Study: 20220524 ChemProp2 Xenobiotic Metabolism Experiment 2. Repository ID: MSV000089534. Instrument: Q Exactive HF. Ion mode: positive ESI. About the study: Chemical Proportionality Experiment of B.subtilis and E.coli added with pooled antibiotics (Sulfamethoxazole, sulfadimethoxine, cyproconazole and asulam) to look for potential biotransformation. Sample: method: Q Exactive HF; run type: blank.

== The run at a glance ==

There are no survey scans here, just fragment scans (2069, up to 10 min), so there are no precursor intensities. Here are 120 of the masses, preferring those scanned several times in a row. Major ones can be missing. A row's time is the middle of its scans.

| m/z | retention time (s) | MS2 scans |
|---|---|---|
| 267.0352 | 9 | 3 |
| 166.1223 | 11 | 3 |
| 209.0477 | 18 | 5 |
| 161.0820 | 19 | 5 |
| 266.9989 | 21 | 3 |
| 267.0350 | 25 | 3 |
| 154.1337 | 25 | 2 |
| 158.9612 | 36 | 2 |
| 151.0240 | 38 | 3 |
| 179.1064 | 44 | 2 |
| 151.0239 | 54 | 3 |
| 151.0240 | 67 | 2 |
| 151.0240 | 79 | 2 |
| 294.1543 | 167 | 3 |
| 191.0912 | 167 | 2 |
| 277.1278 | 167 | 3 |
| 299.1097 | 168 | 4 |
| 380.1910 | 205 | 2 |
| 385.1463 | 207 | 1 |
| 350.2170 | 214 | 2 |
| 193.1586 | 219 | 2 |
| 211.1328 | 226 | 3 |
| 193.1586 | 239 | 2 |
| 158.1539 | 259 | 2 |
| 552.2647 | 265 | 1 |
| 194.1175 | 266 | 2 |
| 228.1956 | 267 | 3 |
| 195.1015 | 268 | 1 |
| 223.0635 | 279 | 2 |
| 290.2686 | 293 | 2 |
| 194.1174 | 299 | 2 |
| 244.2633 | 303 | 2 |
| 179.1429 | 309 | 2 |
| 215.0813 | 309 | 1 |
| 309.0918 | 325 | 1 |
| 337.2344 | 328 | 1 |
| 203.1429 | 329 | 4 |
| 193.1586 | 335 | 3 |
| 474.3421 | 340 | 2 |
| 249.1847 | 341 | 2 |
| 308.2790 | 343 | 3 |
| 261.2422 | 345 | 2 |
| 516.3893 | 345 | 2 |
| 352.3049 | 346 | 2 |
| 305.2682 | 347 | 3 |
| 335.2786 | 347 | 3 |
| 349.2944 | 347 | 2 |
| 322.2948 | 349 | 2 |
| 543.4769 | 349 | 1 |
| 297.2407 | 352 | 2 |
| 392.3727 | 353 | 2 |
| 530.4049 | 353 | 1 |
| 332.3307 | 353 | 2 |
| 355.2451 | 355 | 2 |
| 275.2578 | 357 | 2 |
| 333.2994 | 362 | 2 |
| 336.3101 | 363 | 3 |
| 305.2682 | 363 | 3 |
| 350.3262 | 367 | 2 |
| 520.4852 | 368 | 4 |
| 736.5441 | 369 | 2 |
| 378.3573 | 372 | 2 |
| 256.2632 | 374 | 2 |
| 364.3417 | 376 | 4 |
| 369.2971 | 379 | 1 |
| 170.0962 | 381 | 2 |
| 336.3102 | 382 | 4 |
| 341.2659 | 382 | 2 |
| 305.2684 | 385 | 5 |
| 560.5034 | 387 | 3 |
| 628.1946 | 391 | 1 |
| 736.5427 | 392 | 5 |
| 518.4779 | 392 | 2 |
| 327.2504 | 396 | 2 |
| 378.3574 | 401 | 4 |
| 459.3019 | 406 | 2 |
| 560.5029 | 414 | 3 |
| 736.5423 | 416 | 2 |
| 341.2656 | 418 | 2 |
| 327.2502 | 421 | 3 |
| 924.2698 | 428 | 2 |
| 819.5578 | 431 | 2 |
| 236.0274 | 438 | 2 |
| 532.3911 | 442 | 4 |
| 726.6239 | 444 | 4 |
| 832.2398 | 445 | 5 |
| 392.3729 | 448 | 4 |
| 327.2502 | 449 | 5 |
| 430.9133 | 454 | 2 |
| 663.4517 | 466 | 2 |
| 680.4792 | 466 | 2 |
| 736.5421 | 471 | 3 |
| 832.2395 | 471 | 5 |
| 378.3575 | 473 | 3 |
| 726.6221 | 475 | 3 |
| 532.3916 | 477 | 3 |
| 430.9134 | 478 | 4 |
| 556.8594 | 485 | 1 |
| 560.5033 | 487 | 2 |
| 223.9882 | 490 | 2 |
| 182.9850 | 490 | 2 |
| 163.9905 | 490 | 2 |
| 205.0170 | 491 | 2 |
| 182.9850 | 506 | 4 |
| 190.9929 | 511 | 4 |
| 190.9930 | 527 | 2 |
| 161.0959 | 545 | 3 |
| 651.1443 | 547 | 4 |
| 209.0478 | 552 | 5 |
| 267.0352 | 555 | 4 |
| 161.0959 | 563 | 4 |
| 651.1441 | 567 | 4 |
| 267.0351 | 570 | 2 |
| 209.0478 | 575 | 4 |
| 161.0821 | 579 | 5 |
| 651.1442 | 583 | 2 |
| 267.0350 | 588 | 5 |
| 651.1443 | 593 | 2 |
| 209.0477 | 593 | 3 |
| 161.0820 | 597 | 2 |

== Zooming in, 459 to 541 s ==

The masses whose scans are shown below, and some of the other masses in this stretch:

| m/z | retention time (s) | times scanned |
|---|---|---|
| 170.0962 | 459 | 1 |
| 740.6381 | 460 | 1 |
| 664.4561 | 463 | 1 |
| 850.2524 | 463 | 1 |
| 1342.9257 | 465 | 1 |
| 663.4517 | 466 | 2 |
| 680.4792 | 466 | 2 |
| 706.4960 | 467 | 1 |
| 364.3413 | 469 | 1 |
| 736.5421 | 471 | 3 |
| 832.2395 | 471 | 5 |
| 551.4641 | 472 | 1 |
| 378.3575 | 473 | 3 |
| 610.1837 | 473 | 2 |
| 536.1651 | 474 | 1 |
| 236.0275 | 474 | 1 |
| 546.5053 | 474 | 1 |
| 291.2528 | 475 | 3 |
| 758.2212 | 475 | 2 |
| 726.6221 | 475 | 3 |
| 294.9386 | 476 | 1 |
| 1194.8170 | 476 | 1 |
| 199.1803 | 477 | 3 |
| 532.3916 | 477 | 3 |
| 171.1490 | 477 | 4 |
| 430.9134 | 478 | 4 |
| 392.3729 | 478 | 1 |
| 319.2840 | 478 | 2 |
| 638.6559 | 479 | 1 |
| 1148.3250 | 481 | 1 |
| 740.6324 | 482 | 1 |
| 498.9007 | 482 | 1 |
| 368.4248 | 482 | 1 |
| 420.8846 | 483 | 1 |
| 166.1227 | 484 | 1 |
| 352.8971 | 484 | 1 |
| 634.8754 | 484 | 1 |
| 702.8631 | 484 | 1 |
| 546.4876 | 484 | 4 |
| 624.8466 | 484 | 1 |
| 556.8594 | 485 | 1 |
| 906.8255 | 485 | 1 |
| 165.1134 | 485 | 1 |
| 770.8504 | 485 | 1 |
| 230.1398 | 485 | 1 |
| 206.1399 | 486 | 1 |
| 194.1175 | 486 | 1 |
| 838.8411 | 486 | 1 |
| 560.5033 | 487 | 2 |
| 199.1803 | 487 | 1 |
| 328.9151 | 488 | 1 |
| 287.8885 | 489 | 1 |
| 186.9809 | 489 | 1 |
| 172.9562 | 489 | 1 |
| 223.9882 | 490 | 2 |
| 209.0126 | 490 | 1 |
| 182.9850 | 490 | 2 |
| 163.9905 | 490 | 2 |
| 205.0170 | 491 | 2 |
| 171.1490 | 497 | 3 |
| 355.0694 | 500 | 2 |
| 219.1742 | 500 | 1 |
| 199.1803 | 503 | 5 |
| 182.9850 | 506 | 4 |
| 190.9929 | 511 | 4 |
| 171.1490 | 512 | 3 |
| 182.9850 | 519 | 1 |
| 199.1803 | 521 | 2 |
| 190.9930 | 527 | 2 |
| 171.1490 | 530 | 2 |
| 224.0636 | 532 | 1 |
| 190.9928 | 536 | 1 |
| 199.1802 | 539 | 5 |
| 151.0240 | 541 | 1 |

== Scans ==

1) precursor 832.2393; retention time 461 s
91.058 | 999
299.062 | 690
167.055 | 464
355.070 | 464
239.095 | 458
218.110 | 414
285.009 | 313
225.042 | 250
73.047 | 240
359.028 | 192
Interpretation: Reads as siloxane background ion. Estimated probability 0.95.

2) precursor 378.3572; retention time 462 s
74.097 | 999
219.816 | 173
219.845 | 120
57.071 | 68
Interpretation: Best ion formula, uncertain: C21H48NO4+. Estimated probability 0.54.
Assigned peaks: 57.071 C4H9+

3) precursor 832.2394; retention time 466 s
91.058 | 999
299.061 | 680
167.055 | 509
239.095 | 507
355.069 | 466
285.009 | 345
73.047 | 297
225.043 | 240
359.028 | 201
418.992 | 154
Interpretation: Reads as siloxane background ion. Estimated probability 0.95.

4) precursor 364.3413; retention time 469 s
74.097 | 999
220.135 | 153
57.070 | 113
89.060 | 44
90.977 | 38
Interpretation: Fragments with one fitting formula: 74.097 C4H12N+, 57.070 C4H9+.

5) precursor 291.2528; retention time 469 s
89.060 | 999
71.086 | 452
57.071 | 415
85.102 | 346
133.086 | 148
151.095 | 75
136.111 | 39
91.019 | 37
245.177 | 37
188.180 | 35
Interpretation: Tentatively 2-[2-(2-decoxyethoxy)ethoxy]ethanol, CCCCCCCCCCOCCOCCOCCO or a related isomer (C16H34O4, [M+H]+). Estimated probability 0.53.
Chance of each structure for C16H34O4 [M+H]+: 2-[2-(2-decoxyethoxy)ethoxy]ethanol, CCCCCCCCCCOCCOCCOCCO 42%; other 58%
Assigned peaks: 57.071 C4H9+; 71.086 C5H11+; 85.102 C6H13+

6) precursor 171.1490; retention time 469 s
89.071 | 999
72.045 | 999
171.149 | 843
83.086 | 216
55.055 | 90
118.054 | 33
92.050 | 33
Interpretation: Ion C9H19N2O+, likely [M+H]+ of C9H18N2O; structure open. Estimated probability 0.90.
Chance of each structure for C9H18N2O [M+H]+: 3-Cyclohexyl-1,1-dimethylurea, CN(C)C(=O)NC1CCCCC1 28%; other 72%
Assigned peaks: 55.055 C4H7+; 72.045 C3H6NO+ (C6H13N lost); 83.086 C6H11+ (C3H8N2O lost); 89.071 C3H9N2O+ (C6H10 lost); 171.149 C9H19N2O+ precursor

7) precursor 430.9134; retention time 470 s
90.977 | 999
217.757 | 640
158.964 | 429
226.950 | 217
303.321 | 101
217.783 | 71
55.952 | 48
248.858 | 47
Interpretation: Reads as salt cluster ion. Estimated probability 0.84.

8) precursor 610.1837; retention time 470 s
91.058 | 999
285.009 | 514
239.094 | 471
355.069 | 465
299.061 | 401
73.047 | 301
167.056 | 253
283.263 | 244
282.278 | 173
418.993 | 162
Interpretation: Reads as siloxane background ion. Estimated probability 0.95.

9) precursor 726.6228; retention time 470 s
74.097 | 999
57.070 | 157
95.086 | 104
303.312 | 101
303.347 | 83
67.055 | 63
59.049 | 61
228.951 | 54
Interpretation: Candidate ion formulas, none certain: C43H84NO7+, score 0.88. Top candidate: [M+H]+ of C43H83NO7. Assuming C43H84NO7+: fragments: 95.086 C7H11+, 74.097 C4H12N+, 67.055 C5H7+, 59.049 C3H7O+, 57.070 C4H9+.

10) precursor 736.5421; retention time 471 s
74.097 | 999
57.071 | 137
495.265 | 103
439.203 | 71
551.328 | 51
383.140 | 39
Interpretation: Fragments with one fitting formula: 74.097 C4H12N+, 57.071 C4H9+.

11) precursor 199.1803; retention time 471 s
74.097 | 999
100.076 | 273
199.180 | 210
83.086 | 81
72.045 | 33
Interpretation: Ion C11H23N2O+, likely [M+H]+ of C11H22N2O; structure open. Estimated probability 0.96.
Chance of each structure for C11H22N2O [M+H]+: 3-cyclohexyl-1,1-diethylurea, CCN(CC)C(=O)NC1CCCCC1 20%; other 80%
Assigned peaks: 74.097 C4H12N+; 83.086 C6H11+; 100.076 C5H10NO+ (C6H13N lost); 199.180 C11H23N2O+ precursor

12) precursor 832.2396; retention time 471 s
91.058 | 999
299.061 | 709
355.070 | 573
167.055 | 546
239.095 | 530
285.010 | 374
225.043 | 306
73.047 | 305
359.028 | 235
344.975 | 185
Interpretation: Reads as siloxane background ion. Estimated probability 0.95.

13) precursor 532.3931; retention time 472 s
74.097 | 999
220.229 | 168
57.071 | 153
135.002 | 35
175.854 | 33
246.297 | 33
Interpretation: Best ion formula, uncertain: C32H55NO3P+. A better scan would help confirm this. Estimated probability 0.77.
Assigned peaks: 57.071 C4H9+

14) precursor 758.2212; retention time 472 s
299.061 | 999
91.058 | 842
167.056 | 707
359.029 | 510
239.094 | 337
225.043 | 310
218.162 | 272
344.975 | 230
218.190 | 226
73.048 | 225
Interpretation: Reads as siloxane background ion. Estimated probability 0.95.

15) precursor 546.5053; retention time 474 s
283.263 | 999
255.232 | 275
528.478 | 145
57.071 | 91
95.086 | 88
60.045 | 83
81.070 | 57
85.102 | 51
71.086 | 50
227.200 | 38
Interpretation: Fragments with one fitting formula: 95.086 C7H11+, 85.102 C6H13+, 81.070 C6H9+, 60.045 C2H6NO+, 57.071 C4H9+.

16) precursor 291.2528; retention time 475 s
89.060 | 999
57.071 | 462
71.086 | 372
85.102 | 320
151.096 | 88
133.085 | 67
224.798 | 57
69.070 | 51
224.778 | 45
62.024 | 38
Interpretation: Tentatively 2-[2-(2-decoxyethoxy)ethoxy]ethanol, CCCCCCCCCCOCCOCCOCCO or a related isomer (C16H34O4, [M+H]+). Estimated probability 0.53.
Chance of each structure for C16H34O4 [M+H]+: 2-[2-(2-decoxyethoxy)ethoxy]ethanol, CCCCCCCCCCOCCOCCOCCO 42%; other 58%
Assigned peaks: 57.071 C4H9+; 69.070 C5H9+; 71.086 C5H11+; 85.102 C6H13+; 151.096 C6H15O4+

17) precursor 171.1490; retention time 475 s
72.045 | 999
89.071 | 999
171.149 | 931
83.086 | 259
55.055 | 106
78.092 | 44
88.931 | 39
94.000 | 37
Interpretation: Ion C9H19N2O+, likely [M+H]+ of C9H18N2O; structure open. Estimated probability 0.90.
Chance of each structure for C9H18N2O [M+H]+: 3-Cyclohexyl-1,1-dimethylurea, CN(C)C(=O)NC1CCCCC1 28%; other 72%
Assigned peaks: 55.055 C4H7+; 72.045 C3H6NO+ (C6H13N lost); 83.086 C6H11+ (C3H8N2O lost); 89.071 C3H9N2O+ (C6H10 lost); 171.149 C9H19N2O+ precursor

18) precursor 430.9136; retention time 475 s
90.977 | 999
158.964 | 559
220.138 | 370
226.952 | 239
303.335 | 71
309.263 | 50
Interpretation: Reads as salt cluster ion. Estimated probability 0.84.

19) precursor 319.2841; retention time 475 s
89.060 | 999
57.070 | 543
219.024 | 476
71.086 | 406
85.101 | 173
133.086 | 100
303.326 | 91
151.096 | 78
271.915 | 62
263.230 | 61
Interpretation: [M+H]+ of C18H38O4; probably Triethylene Glycol Monododecyl Ether, CCCCCCCCCCCCOCCOCCOCCO or a near isomer. Estimated probability 0.75.
Assigned peaks: 57.070 C4H9+; 71.086 C5H11+; 85.101 C6H13+; 151.096 C6H15O4+

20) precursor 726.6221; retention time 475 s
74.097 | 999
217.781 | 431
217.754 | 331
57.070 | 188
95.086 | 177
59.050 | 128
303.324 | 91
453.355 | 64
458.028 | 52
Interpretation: Fragments with one fitting formula: 95.086 C7H11+, 74.097 C4H12N+, 59.050 C3H7O+, 57.070 C4H9+.

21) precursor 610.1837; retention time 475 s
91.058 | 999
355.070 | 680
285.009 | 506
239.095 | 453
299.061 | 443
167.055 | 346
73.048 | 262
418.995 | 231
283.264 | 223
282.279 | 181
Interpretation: Reads as siloxane background ion. Estimated probability 0.95.

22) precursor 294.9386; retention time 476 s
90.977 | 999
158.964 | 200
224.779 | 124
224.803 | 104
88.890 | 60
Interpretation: Reads as salt cluster ion. Estimated probability 0.65.

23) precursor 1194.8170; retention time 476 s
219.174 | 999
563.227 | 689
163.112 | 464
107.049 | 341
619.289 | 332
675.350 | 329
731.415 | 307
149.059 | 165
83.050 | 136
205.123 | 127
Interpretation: [M+NH4]+ of C73H108O12, probably Antioxidant 1010, CC(C)(C)c1cc(CCC(=O)OCC(COC(=O)CCc2cc(C(C)(C)C)c(O)c(C(C)(C)C)c2)(COC(=O)CCc2cc(C(C)(C)C)c(O)c(C(C)(C)C)c2)COC(=O)CCc2cc(C(C)(C)C)c(O)c(C(C)(C)C)c2)cc(C(C)(C)C)c1O. Estimated probability 0.85.
Chance of each structure for C73H108O12 [M+NH4]+: Antioxidant 1010, CC(C)(C)c1cc(CCC(=O)OCC(COC(=O)CCc2cc(C(C)(C)C)c(O)c(C(C)(C)C)c2)(COC(=O)CCc2cc(C(C)(C)C)c(O)c(C(C)(C)C)c2)COC(=O)CCc2cc(C(C)(C)C)c(O)c(C(C)(C)C)c2)cc(C(C)(C)C)c1O 85%; other 15%
Assigned peaks: 83.050 C5H7O+; 107.049 C7H7O+ hydroxybenzyl; 149.059 C9H9O2+; 163.112 C11H15O+; 205.123 C13H17O2+; 219.174 C15H23O+ (piece *Cc1cc(C(C)(C)C)c(O)c(C(C)(C)C)c1); 731.415 C44H59O9+

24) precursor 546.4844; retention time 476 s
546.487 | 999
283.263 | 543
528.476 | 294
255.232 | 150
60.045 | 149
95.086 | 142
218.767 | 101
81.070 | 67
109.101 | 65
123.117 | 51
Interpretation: Neutral losses: H2O to 528.476. Fragments with one fitting formula: 123.117 C9H15+, 109.101 C8H13+, 95.086 C7H11+, 81.070 C6H9+, 60.045 C2H6NO+. Candidate ion formulas, none certain: C33H65NNaO3+, score 0.10.

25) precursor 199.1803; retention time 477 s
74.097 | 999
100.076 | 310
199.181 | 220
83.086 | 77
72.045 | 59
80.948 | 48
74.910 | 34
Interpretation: Ion C11H23N2O+, likely [M+H]+ of C11H22N2O; structure open. Estimated probability 0.96.
Chance of each structure for C11H22N2O [M+H]+: 3-cyclohexyl-1,1-diethylurea, CCN(CC)C(=O)NC1CCCCC1 20%; other 80%
Assigned peaks: 72.045 C3H6NO+; 74.097 C4H12N+; 83.086 C6H11+; 100.076 C5H10NO+ (C6H13N lost); 199.181 C11H23N2O+ precursor

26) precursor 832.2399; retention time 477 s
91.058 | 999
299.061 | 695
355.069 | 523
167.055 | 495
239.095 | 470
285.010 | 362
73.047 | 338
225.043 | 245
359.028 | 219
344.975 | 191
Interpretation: Reads as siloxane background ion. Estimated probability 0.95.

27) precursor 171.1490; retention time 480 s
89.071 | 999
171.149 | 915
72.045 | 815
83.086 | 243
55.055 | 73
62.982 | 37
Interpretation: Ion C9H19N2O+, likely [M+H]+ of C9H18N2O; structure open. Estimated probability 0.91.
Chance of each structure for C9H18N2O [M+H]+: 3-Cyclohexyl-1,1-dimethylurea, CN(C)C(=O)NC1CCCCC1 28%; other 72%
Assigned peaks: 55.055 C4H7+; 72.045 C3H6NO+ (C6H13N lost); 83.086 C6H11+ (C3H8N2O lost); 89.071 C3H9N2O+ (C6H10 lost); 171.149 C9H19N2O+ precursor

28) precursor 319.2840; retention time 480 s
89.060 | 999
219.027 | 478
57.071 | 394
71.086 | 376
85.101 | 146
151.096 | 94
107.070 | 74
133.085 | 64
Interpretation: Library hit: Triethylene Glycol Monododecyl Ether; C18H38O4; [M+H]+; CCCCCCCCCCCCOCCOCCOCCO. Chain, branch and double-bond positions are not determined.
Assigned peaks: 57.071 C4H9+; 71.086 C5H11+; 85.101 C6H13+; 107.070 C4H11O3+; 151.096 C6H15O4+

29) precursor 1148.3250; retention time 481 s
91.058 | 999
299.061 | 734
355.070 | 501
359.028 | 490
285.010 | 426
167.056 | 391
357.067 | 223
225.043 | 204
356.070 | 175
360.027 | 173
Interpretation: Reads as siloxane background ion. Estimated probability 0.95.

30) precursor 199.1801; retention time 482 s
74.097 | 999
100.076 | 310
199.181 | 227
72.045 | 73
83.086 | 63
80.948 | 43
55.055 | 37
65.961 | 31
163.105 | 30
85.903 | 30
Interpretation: Ion C11H23N2O+, likely [M+H]+ of C11H22N2O; structure open. Estimated probability 0.96.
Chance of each structure for C11H22N2O [M+H]+: 3-cyclohexyl-1,1-diethylurea, CCN(CC)C(=O)NC1CCCCC1 20%; other 80%
Assigned peaks: 72.045 C3H6NO+; 74.097 C4H12N+; 83.086 C6H11+; 100.076 C5H10NO+ (C6H13N lost); 199.181 C11H23N2O+ precursor

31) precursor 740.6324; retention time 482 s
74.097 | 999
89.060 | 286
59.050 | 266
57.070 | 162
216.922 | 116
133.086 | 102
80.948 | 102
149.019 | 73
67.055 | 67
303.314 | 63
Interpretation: Fragments with one fitting formula: 89.060 C4H9O2+, 74.097 C4H12N+, 67.055 C5H7+, 59.050 C3H7O+, 57.070 C4H9+. Possible markers: 89.060 (polyethylene glycol unit).

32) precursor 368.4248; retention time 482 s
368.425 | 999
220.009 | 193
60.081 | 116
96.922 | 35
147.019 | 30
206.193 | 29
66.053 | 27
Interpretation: Best ion formula, uncertain: C25H54N+.

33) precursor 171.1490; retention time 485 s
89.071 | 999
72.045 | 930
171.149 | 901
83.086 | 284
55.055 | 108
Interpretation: Ion C9H19N2O+, likely [M+H]+ of C9H18N2O; structure open. Estimated probability 0.91.
Chance of each structure for C9H18N2O [M+H]+: 3-Cyclohexyl-1,1-dimethylurea, CN(C)C(=O)NC1CCCCC1 28%; other 72%
Assigned peaks: 55.055 C4H7+; 72.045 C3H6NO+ (C6H13N lost); 83.086 C6H11+ (C3H8N2O lost); 89.071 C3H9N2O+ (C6H10 lost); 171.149 C9H19N2O+ precursor

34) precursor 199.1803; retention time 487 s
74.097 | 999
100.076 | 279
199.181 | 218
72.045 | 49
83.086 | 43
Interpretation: Ion C11H23N2O+, likely [M+H]+ of C11H22N2O; structure open. Estimated probability 0.96.
Chance of each structure for C11H22N2O [M+H]+: 3-cyclohexyl-1,1-diethylurea, CCN(CC)C(=O)NC1CCCCC1 20%; other 80%
Assigned peaks: 72.045 C3H6NO+; 74.097 C4H12N+; 83.086 C6H11+; 100.076 C5H10NO+ (C6H13N lost); 199.181 C11H23N2O+ precursor

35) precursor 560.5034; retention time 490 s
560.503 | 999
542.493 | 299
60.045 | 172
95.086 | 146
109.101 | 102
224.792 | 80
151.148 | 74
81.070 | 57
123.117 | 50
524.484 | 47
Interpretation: Ion C36H66NO3+, likely [M+H]+ of C36H65NO3; structure open. Estimated probability 0.87.
Chance of each structure for C36H65NO3 [M+H]+: CC(CCC(O)C(O)C(O)CN)C1CCC2(C)C1CCC1(C)C2CCC2C3(C)CCC(C)C(C)(C)C3CCC21C 44%; other 56%
Assigned peaks: 60.045 C2H6NO+; 81.070 C6H9+; 95.086 C7H11+; 109.101 C8H13+; 123.117 C9H15+; 151.148 C11H19+; 524.484 C36H62NO+ (2 H2O lost); 542.493 C36H64NO2+ (H2O lost); 560.503 C36H66NO3+ precursor

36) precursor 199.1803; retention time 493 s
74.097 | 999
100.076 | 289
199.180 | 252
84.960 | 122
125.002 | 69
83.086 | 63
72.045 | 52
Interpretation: Ion C11H23N2O+, likely [M+H]+ of C11H22N2O; structure open. Estimated probability 0.95.
Chance of each structure for C11H22N2O [M+H]+: 3-cyclohexyl-1,1-diethylurea, CCN(CC)C(=O)NC1CCCCC1 20%; other 80%
Assigned peaks: 72.045 C3H6NO+; 74.097 C4H12N+; 83.086 C6H11+; 100.076 C5H10NO+ (C6H13N lost); 199.180 C11H23N2O+ precursor

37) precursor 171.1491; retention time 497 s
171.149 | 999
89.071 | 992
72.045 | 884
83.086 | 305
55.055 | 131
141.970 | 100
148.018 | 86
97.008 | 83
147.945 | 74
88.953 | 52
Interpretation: Ion C9H19N2O+, likely [M+H]+ of C9H18N2O; structure open. Estimated probability 0.92.
Chance of each structure for C9H18N2O [M+H]+: 3-Cyclohexyl-1,1-dimethylurea, CN(C)C(=O)NC1CCCCC1 25%; other 75%
Assigned peaks: 55.055 C4H7+; 72.045 C3H6NO+ (C6H13N lost); 83.086 C6H11+ (C3H8N2O lost); 89.071 C3H9N2O+ (C6H10 lost); 171.149 C9H19N2O+ precursor

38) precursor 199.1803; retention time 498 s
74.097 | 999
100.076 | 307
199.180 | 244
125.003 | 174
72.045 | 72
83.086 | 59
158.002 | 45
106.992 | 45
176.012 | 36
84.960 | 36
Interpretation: Ion C11H23N2O+, likely [M+H]+ of C11H22N2O; structure open. Estimated probability 0.94. Class: Organic carbonic acids and derivatives.
Chance of each structure for C11H22N2O [M+H]+: 3-cyclohexyl-1,1-diethylurea, CCN(CC)C(=O)NC1CCCCC1 20%; other 80%
Assigned peaks: 72.045 C3H6NO+; 74.097 C4H12N+; 83.086 C6H11+; 100.076 C5H10NO+ (C6H13N lost); 199.180 C11H23N2O+ precursor

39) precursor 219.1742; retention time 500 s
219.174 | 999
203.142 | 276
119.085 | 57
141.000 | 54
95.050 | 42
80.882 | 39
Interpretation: Ion formula C15H23O+; adduct and structure open. Estimated probability 0.99.
Assigned peaks: 95.050 C6H7O+; 119.085 C9H11+; 203.142 C14H19O+ (CH4 lost); 219.174 C15H23O+ precursor

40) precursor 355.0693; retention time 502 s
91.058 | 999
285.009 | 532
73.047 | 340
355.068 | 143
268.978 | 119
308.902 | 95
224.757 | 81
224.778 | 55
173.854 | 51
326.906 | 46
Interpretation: Reads as siloxane background ion. Estimated probability 0.95.

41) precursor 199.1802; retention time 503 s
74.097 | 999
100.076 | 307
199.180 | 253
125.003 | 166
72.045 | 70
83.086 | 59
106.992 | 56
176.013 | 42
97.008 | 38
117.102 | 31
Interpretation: Ion C11H23N2O+, likely [M+H]+ of C11H22N2O; structure open. Estimated probability 0.95.
Chance of each structure for C11H22N2O [M+H]+: 3-cyclohexyl-1,1-diethylurea, CCN(CC)C(=O)NC1CCCCC1 45%; other 55%
Assigned peaks: 72.045 C3H6NO+; 74.097 C4H12N+; 83.086 C6H11+; 100.076 C5H10NO+ (C6H13N lost); 199.180 C11H23N2O+ precursor

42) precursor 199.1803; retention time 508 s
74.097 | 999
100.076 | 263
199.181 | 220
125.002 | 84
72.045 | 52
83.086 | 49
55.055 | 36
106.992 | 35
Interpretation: Ion C11H23N2O+, likely [M+H]+ of C11H22N2O; structure open. Estimated probability 0.95.
Chance of each structure for C11H22N2O [M+H]+: 3-cyclohexyl-1,1-diethylurea, CCN(CC)C(=O)NC1CCCCC1 20%; other 80%
Assigned peaks: 72.045 C3H6NO+; 74.097 C4H12N+; 83.086 C6H11+; 100.076 C5H10NO+ (C6H13N lost); 199.181 C11H23N2O+ precursor

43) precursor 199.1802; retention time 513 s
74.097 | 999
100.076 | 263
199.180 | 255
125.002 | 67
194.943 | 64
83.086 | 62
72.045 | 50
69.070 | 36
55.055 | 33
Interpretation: Ion C11H23N2O+, likely [M+H]+ of C11H22N2O; structure open. Estimated probability 0.95.
Chance of each structure for C11H22N2O [M+H]+: 3-cyclohexyl-1,1-diethylurea, CCN(CC)C(=O)NC1CCCCC1 20%; other 80%
Assigned peaks: 72.045 C3H6NO+; 74.097 C4H12N+; 83.086 C6H11+; 100.076 C5H10NO+ (C6H13N lost); 199.180 C11H23N2O+ precursor

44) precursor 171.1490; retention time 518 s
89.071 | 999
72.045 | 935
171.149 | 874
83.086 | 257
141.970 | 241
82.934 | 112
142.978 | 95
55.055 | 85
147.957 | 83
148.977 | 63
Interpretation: Ion C9H19N2O+, likely [M+H]+ of C9H18N2O; structure open. Estimated probability 0.91.
Chance of each structure for C9H18N2O [M+H]+: 3-Cyclohexyl-1,1-dimethylurea, CN(C)C(=O)NC1CCCCC1 36%; other 64%
Assigned peaks: 55.055 C4H7+; 72.045 C3H6NO+ (C6H13N lost); 83.086 C6H11+ (C3H8N2O lost); 89.071 C3H9N2O+ (C6H10 lost); 171.149 C9H19N2O+ precursor

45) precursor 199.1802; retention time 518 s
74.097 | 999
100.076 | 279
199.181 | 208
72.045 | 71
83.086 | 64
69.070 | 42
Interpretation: Ion C11H23N2O+, likely [M+H]+ of C11H22N2O; structure open. Estimated probability 0.96. Class: Organic carbonic acids and derivatives.
Chance of each structure for C11H22N2O [M+H]+: 3-cyclohexyl-1,1-diethylurea, CCN(CC)C(=O)NC1CCCCC1 20%; other 80%
Assigned peaks: 69.070 C5H9+; 72.045 C3H6NO+; 74.097 C4H12N+; 83.086 C6H11+; 100.076 C5H10NO+ (C6H13N lost); 199.181 C11H23N2O+ precursor

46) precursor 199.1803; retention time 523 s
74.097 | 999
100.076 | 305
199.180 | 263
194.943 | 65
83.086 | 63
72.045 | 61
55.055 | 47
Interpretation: Ion C11H23N2O+, likely [M+H]+ of C11H22N2O; structure open. Estimated probability 0.96. Class: Organic carbonic acids and derivatives.
Chance of each structure for C11H22N2O [M+H]+: 3-cyclohexyl-1,1-diethylurea, CCN(CC)C(=O)NC1CCCCC1 20%; other 80%
Assigned peaks: 55.055 C4H7+; 72.045 C3H6NO+; 74.097 C4H12N+; 83.086 C6H11+; 100.076 C5H10NO+ (C6H13N lost); 199.180 C11H23N2O+ precursor

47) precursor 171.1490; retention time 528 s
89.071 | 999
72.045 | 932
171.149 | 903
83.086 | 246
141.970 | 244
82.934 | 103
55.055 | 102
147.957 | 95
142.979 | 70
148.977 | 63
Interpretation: Ion C9H19N2O+, likely [M+H]+ of C9H18N2O; structure open. Estimated probability 0.91.
Chance of each structure for C9H18N2O [M+H]+: 3-Cyclohexyl-1,1-dimethylurea, CN(C)C(=O)NC1CCCCC1 36%; other 64%
Assigned peaks: 55.055 C4H7+; 72.045 C3H6NO+ (C6H13N lost); 83.086 C6H11+ (C3H8N2O lost); 89.071 C3H9N2O+ (C6H10 lost); 171.149 C9H19N2O+ precursor

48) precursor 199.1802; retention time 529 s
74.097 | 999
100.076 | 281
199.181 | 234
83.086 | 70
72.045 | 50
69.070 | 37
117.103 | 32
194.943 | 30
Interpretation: Ion C11H23N2O+, likely [M+H]+ of C11H22N2O; structure open. Estimated probability 0.96.
Chance of each structure for C11H22N2O [M+H]+: 3-cyclohexyl-1,1-diethylurea, CCN(CC)C(=O)NC1CCCCC1 20%; other 80%
Assigned peaks: 72.045 C3H6NO+; 74.097 C4H12N+; 83.086 C6H11+; 100.076 C5H10NO+ (C6H13N lost); 199.181 C11H23N2O+ precursor

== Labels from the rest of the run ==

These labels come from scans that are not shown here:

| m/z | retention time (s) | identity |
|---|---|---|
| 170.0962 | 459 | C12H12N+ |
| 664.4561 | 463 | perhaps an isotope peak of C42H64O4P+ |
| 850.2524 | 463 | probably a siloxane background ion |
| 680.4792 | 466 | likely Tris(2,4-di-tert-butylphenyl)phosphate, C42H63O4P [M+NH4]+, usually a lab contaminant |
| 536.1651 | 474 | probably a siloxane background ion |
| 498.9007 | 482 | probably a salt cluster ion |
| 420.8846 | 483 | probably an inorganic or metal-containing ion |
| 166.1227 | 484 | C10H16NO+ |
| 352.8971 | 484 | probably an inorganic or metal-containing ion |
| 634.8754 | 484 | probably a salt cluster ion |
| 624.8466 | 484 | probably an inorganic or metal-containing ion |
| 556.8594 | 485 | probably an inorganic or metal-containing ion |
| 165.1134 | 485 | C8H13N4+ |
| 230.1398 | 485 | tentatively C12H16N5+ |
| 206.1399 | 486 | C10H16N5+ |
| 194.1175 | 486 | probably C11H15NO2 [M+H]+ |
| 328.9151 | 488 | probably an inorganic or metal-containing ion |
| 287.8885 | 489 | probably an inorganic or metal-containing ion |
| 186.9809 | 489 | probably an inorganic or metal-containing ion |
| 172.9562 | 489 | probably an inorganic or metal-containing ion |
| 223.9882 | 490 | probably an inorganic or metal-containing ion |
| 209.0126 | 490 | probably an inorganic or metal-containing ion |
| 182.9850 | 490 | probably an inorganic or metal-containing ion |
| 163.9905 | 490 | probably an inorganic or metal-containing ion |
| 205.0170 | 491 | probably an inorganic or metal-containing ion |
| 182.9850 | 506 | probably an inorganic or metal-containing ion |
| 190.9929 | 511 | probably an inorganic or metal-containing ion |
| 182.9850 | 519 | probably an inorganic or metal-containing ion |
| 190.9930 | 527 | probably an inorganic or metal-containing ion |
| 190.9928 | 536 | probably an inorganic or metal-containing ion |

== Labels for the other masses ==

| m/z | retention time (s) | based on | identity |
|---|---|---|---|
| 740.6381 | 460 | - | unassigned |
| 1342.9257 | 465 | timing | probably [2M+NH4]+ of the molecule that gives 680.4792 (likely Tris(2,4-di-tert-butylphenyl)phosphate), usually a lab contaminant |
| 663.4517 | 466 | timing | probably [M+H]+ of the molecule that gives 680.4792 (likely Tris(2,4-di-tert-butylphenyl)phosphate), usually a lab contaminant |
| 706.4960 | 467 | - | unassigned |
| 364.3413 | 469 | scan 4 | unassigned |
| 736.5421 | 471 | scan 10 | unassigned |
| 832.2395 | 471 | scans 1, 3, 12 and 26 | probably a siloxane background ion |
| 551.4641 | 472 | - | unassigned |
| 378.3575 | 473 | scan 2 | tentatively C21H48NO4+ |
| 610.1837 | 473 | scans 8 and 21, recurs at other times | probably a siloxane background ion (perhaps background, or a peak's tail) |
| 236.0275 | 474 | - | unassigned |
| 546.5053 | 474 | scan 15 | unassigned |
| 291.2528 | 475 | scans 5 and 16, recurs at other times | tentatively 2-[2-(2-decoxyethoxy)ethoxy]ethanol or an isomer, C16H34O4 [M+H]+, usually a lab contaminant (perhaps background, or a peak's tail) |
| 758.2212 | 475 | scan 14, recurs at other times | probably a siloxane background ion (perhaps background, or a peak's tail) |
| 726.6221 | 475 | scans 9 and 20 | unassigned |
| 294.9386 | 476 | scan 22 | probably a salt cluster ion |
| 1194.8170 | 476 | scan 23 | likely Antioxidant 1010, C73H108O12 [M+NH4]+, usually a lab contaminant |
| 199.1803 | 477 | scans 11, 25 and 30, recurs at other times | probably C11H22N2O [M+H]+ (perhaps background, or a peak's tail) |
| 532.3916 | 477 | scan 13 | tentatively C32H55NO3P+ |
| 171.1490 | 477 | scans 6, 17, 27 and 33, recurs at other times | probably C9H18N2O [M+H]+ (perhaps background, or a peak's tail) |
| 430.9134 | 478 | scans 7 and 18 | probably a salt cluster ion |
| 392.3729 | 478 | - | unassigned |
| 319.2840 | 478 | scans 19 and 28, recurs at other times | likely Triethylene Glycol Monododecyl Ether or an isomer, C18H38O4 [M+H]+, usually a lab contaminant (perhaps background, or a peak's tail) |
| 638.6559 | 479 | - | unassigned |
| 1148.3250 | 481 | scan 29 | probably a siloxane background ion |
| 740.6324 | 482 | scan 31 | unassigned |
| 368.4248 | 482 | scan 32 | tentatively C25H54N+ |
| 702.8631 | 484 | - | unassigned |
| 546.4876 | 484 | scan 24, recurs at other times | unassigned (perhaps background, or a peak's tail) |
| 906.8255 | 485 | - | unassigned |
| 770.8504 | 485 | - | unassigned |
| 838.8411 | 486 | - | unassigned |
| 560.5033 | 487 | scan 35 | probably C36H65NO3 [M+H]+ |
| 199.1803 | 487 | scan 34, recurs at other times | probably C11H22N2O [M+H]+ (perhaps background, or a peak's tail) |
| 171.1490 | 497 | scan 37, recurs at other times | probably C9H18N2O [M+H]+ (perhaps background, or a peak's tail) |
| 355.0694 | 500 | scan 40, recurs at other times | probably a siloxane background ion (perhaps background, or a peak's tail) |
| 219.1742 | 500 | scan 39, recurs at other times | C15H23O+ (perhaps background, or a peak's tail) |
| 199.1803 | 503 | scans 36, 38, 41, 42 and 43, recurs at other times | probably C11H22N2O [M+H]+ (perhaps background, or a peak's tail) |
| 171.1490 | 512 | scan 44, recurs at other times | probably C9H18N2O [M+H]+ (perhaps background, or a peak's tail) |
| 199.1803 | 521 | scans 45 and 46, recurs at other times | probably C11H22N2O [M+H]+ (perhaps background, or a peak's tail) |
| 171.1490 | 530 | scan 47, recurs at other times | probably C9H18N2O [M+H]+ (perhaps background, or a peak's tail) |
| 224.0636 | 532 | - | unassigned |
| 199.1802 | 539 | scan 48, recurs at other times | probably C11H22N2O [M+H]+ (perhaps background, or a peak's tail) |
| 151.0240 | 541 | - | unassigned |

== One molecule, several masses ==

- At 466 s, 3 masses probably come from one molecule, likely Tris(2,4-di-tert-butylphenyl)phosphate (C42H63O4P), usually a lab contaminant: 680.4792 [M+NH4]+, 663.4517 [M+H]+ and 1342.9257 [2M+NH4]+.